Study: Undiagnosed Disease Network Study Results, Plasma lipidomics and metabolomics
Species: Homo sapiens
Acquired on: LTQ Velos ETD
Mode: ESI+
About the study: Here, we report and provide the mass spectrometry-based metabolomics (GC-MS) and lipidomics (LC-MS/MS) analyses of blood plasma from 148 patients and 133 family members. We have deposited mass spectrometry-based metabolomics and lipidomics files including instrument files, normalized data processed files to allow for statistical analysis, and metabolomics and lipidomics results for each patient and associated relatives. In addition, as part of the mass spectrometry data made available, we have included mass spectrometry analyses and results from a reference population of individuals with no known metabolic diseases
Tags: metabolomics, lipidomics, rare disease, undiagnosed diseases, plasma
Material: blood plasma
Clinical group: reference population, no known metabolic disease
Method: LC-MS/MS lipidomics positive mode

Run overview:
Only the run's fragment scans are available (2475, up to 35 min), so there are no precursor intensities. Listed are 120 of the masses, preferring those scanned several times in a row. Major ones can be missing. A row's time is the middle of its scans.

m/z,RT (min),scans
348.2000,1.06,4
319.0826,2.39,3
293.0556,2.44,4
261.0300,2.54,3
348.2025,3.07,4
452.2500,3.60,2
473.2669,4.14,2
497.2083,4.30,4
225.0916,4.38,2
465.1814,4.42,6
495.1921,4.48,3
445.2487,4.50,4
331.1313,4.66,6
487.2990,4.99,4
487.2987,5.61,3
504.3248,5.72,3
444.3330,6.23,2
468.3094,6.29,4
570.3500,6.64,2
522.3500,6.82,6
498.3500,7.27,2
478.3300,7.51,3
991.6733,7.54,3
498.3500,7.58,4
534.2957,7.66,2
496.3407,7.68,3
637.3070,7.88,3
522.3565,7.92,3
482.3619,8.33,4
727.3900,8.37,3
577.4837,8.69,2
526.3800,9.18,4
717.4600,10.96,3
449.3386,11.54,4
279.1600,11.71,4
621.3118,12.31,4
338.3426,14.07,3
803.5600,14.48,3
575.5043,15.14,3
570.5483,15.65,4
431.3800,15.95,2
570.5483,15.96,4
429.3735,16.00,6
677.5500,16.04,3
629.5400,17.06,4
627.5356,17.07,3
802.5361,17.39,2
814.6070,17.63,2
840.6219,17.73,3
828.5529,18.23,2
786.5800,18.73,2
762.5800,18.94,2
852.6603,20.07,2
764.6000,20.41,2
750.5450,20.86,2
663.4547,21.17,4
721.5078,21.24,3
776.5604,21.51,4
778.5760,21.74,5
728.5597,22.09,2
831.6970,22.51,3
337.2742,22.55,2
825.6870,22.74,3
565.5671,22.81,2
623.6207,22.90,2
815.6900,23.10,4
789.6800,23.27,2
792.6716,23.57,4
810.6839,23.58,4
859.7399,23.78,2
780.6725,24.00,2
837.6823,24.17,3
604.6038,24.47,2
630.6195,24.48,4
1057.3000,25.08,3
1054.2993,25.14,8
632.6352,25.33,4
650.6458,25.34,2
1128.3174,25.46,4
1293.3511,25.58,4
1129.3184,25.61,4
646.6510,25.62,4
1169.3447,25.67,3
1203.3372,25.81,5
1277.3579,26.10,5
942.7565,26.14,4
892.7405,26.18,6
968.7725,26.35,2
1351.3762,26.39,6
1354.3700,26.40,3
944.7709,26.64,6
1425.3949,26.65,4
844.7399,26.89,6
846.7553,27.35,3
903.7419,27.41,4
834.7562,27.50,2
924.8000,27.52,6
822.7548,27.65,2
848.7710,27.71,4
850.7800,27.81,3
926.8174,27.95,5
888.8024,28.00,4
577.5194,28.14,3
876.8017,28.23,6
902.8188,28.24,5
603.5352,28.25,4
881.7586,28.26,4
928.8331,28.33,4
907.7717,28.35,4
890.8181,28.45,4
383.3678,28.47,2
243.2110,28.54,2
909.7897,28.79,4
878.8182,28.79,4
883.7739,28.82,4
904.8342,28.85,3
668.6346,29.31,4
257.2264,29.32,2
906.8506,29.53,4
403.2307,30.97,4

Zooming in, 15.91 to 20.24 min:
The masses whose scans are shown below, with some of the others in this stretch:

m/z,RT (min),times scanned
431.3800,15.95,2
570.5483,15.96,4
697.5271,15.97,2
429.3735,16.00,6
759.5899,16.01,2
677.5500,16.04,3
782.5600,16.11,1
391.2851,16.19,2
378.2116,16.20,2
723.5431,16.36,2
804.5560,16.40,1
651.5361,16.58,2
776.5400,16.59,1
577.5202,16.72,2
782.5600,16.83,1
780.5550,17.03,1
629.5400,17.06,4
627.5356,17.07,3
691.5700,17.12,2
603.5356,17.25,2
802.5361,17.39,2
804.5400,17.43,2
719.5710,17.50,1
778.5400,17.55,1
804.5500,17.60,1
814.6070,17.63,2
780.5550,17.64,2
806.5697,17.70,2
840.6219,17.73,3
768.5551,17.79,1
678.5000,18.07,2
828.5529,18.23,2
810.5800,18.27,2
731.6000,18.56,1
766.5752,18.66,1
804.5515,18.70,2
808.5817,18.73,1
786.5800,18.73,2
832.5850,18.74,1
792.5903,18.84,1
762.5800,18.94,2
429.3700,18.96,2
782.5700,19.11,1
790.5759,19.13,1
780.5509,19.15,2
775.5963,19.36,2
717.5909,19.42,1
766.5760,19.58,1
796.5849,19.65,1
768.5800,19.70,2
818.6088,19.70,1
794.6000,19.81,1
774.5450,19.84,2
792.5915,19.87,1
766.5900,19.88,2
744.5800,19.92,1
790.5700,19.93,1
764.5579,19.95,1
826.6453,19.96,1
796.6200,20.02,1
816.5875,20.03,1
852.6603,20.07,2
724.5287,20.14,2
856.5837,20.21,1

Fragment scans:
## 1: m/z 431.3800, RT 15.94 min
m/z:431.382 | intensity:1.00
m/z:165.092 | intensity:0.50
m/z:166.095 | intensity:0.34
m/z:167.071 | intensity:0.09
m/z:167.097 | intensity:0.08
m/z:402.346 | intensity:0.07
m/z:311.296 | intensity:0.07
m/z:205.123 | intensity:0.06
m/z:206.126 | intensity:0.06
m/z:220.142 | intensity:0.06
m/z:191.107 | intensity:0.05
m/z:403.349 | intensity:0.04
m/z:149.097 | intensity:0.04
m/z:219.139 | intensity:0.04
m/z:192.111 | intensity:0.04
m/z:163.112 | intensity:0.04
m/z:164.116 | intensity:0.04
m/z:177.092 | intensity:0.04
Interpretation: Low-mass fragments fit 163.112 C11H15O+, 149.097 C10H13O+.

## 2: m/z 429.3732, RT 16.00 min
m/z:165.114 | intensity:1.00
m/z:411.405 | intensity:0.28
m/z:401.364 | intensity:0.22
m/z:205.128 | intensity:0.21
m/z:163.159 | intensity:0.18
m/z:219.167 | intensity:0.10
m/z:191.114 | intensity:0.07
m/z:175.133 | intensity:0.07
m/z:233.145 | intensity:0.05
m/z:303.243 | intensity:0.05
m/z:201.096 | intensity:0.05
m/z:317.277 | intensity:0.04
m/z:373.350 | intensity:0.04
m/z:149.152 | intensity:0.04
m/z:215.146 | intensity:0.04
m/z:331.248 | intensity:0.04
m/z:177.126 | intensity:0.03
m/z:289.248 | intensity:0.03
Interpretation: Best ion formula, uncertain: C29H49O2+. This scan alone may not settle the call. Some main peaks are unassigned, so the spectrum may be mixed.

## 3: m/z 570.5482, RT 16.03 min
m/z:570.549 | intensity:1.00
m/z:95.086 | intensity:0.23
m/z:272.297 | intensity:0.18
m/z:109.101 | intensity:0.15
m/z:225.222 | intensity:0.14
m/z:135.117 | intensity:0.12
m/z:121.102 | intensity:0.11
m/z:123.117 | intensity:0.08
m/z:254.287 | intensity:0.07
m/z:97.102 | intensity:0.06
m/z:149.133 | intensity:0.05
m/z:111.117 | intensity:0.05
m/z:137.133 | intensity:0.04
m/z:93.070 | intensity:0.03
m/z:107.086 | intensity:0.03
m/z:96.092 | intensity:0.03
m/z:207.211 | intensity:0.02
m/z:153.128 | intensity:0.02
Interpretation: Low-mass fragments fit 153.128 C10H17O+, 149.133 C11H17+, 137.133 C10H17+, 135.117 C10H15+, 123.117 C9H15+, 121.102 C9H13+, 111.117 C8H15+, 109.101 C8H13+, 107.086 C8H11+, 97.102 C7H13+, 95.086 C7H11+, 93.070 C7H9+.

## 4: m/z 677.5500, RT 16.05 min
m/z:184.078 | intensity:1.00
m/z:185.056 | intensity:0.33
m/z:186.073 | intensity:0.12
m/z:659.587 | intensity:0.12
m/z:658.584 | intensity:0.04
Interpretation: Reads as inorganic or metal-containing ion. This scan alone may not settle the call. Confidence 0.77.

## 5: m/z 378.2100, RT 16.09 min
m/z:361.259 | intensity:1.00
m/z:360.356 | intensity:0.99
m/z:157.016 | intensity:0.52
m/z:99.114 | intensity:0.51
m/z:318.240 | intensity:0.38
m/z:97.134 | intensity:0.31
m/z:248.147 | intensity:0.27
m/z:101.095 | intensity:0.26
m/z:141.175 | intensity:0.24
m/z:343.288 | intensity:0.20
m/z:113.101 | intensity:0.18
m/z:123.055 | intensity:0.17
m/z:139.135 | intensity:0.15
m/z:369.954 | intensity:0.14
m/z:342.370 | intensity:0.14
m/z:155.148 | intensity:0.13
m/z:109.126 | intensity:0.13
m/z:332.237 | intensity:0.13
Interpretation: Unassigned.

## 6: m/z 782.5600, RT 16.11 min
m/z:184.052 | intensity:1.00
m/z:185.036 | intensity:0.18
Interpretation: A weak lead: PC 36:5, C44H79NO8P, [M]+. The selected precursor is its M+2 isotope peak. Confidence 0.58.

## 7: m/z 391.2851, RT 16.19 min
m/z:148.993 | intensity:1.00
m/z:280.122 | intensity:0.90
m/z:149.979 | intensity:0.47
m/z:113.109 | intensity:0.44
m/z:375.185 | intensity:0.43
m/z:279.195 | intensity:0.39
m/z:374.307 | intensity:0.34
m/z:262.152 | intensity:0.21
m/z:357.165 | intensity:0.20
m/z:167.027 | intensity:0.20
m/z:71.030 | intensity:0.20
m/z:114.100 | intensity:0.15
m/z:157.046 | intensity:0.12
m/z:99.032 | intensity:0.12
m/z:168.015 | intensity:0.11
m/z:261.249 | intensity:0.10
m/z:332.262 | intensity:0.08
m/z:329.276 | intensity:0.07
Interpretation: Best ion formula, uncertain: C24H39O4+. Some main peaks are unassigned, so the spectrum may be mixed.

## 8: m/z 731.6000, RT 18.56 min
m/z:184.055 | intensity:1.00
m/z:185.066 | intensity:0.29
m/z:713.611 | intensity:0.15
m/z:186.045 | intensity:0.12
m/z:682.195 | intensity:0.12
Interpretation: Best ion formula, uncertain: C41H82N2O6P+. The selected precursor is its M+2 isotope peak.

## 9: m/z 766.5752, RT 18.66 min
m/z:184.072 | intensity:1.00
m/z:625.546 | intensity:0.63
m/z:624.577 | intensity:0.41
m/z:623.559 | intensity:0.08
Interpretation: Best ion formula, uncertain: C44H81NO7P+. Confidence 0.88. Likely class: Glycerophospholipids.
Peaks:
625.546 = C41H71NO3+•

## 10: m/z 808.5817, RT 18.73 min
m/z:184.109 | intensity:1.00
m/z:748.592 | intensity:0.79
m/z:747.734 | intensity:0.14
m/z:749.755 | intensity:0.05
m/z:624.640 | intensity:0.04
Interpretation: A weak lead: PC 38:6, C46H80NO8P, [M+H]+. The selected precursor is its M+2 isotope peak. Confidence 0.62.

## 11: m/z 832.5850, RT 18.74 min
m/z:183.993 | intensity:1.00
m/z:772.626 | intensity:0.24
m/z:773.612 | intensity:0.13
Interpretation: Best ion formula, uncertain: C48H83NO8P+. This scan alone may not settle the call. Confidence 0.82.
Peaks:
183.993 = C7H5O4P+•

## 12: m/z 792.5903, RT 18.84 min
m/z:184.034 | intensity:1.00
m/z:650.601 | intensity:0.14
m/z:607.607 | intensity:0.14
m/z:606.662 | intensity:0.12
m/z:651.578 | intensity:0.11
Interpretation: Best ion formula, uncertain: C46H83NO7P+. This scan alone may not settle the call. Some main peaks are unassigned, so the spectrum may be mixed.

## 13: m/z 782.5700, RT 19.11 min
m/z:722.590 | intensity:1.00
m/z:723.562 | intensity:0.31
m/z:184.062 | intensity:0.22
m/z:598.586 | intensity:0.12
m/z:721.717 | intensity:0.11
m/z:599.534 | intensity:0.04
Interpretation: Best ion formula, uncertain: C44H81NO8P+. This scan alone may not settle the call.

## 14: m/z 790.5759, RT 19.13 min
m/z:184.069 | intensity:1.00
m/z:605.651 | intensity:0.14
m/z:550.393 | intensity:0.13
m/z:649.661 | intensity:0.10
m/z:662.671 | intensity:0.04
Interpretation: Best ion formula, uncertain: C46H81NO7P+.

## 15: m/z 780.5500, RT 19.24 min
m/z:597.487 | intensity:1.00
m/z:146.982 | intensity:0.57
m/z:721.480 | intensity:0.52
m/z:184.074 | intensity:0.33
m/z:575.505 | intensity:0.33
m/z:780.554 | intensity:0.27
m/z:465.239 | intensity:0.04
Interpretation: Ion C42H80NNaO8P+, likely [M+Na]+ of C42H80NO8P; structure open. Confidence 0.83. Likely class: Glycerophospholipids.
Peaks:
146.982 = C2H5NaO4P+
575.505 = C37H67O4+
721.480 = C39H71NaO8P+ loss of C3H9N
780.554 = precursor

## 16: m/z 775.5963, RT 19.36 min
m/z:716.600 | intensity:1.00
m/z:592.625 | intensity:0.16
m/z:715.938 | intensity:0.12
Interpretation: Probably PC 34:2, C42H80NO8P, as [M+NH4]+. This scan alone may not settle the call. Confidence 0.76.
Peaks:
716.600 = C41H83NO6P+ loss of CHNO2

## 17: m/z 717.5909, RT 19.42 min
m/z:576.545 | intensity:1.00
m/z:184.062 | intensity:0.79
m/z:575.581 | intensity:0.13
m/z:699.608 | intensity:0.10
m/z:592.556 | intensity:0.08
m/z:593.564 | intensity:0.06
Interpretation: Best ion formula, uncertain: C40H82N2O6P+. This scan alone may not settle the call.

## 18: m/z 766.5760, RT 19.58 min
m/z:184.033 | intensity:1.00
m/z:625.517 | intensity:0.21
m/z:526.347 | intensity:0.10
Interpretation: Best ion formula, uncertain: C44H81NO7P+. This scan alone may not settle the call.

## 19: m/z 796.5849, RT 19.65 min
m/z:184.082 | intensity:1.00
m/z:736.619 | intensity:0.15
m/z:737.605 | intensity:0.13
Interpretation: Best ion formula, uncertain: C45H83NO8P+. This scan alone may not settle the call.

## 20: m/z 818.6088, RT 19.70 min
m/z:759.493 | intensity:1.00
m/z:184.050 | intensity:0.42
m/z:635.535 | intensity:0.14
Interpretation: Best ion formula, uncertain: C48H85NO7P+. This scan alone may not settle the call. Some main peaks are unassigned, so the spectrum may be mixed.

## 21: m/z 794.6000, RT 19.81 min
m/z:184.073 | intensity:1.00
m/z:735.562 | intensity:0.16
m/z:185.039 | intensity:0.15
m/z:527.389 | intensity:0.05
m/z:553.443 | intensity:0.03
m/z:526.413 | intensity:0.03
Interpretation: Best ion formula, uncertain: C46H83NO7P+. The selected precursor is its M+2 isotope peak. Confidence 0.61.

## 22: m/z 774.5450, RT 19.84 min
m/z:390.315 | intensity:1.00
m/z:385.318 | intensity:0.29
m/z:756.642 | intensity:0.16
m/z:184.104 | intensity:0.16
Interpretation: Composition C45H77NO7P+; not identified further. Confidence 0.97. Likely class: Glycerophospholipids. This scan alone may not settle the call.
Peaks:
390.315 = C21H45NO3P+

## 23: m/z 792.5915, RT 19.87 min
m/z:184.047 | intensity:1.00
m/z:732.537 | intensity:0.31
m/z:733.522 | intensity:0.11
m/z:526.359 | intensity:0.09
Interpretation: Best ion formula, uncertain: C46H83NO7P+. This scan alone may not settle the call. Some main peaks are unassigned, so the spectrum may be mixed.

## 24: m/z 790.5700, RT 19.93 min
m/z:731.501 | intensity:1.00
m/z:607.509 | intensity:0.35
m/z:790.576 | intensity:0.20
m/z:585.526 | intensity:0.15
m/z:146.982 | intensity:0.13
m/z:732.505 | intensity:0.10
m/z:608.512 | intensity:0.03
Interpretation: Ion C44H82NNaO7P+, likely [M+Na]+ of C44H82NO7P; structure open. Confidence 0.74. Likely class: Glycerophospholipids.
Peaks:
146.982 = C2H5NaO4P+
585.526 = C39H69O3+
731.501 = C41H73NaO7P+ loss of C3H9N
790.576 = precursor

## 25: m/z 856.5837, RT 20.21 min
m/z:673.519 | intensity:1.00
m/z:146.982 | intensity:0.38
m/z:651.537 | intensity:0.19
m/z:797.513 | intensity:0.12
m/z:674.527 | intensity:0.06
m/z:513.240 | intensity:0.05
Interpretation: A weak lead: PC 40:6, C48H84NO8P, [M+Na]+. Confidence 0.61.
Peaks:
146.982 = C2H5NaO4P+
513.240 = C27H39NaO6P+
651.537 = C43H71O4+
797.513 = C45H75NaO8P+ loss of C3H9N

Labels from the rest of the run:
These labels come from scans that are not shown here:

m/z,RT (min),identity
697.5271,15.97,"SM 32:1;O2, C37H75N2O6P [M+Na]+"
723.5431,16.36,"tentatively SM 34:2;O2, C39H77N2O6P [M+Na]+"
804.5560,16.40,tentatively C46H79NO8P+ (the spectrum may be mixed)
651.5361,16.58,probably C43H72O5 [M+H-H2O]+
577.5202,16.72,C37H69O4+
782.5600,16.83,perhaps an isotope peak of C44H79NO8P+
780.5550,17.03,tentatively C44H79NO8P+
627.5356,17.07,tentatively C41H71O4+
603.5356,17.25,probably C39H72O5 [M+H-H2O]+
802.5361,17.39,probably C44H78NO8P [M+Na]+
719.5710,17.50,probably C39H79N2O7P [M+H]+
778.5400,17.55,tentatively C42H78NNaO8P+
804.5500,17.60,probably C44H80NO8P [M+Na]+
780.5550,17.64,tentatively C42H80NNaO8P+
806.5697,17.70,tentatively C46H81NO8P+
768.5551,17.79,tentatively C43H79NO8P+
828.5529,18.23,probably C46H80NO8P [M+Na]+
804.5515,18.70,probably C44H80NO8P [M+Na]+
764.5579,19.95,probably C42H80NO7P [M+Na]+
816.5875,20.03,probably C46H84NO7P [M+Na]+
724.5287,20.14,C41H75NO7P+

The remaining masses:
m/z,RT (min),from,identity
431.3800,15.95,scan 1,unassigned
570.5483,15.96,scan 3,unassigned
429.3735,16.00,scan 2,tentatively C29H49O2+ (the spectrum may be mixed)
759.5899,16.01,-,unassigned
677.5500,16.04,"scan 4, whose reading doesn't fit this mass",unassigned
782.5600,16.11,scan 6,perhaps an isotope peak of C44H79NO8P+
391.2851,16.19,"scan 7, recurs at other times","tentatively C24H39O4+ (the spectrum may be mixed) (perhaps background, or a peak's tail)"
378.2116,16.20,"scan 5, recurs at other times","unassigned (perhaps background, or a peak's tail)"
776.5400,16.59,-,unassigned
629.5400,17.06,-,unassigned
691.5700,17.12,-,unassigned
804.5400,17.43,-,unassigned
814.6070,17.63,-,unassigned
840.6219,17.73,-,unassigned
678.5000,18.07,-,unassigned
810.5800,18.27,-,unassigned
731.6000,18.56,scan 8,perhaps an isotope peak of C41H82N2O6P+
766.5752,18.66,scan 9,tentatively C44H81NO7P+
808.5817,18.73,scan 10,perhaps an isotope peak of C46H81NO8P+
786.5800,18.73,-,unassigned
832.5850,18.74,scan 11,tentatively C48H83NO8P+
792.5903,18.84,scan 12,tentatively C46H83NO7P+ (the spectrum may be mixed)
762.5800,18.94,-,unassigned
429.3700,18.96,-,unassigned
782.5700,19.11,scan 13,tentatively C44H81NO8P+
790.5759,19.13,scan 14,tentatively C46H81NO7P+
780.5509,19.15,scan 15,probably C42H80NO8P [M+Na]+
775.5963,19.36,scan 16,"likely PC 34:2, C42H80NO8P [M+NH4]+"
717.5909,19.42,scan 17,tentatively C40H82N2O6P+
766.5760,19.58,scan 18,tentatively C44H81NO7P+
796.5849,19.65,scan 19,tentatively C45H83NO8P+
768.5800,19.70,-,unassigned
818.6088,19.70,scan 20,tentatively C48H85NO7P+ (the spectrum may be mixed)
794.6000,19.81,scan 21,perhaps an isotope peak of C46H83NO7P+
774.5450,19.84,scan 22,probably C45H77NO7P+
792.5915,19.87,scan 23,tentatively C46H83NO7P+ (the spectrum may be mixed)
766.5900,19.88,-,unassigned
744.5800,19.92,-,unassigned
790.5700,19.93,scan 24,probably C44H82NO7P [M+Na]+
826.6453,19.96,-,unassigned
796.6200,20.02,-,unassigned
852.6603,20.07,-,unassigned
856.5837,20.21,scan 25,"tentatively PC 40:6, C48H84NO8P [M+Na]+"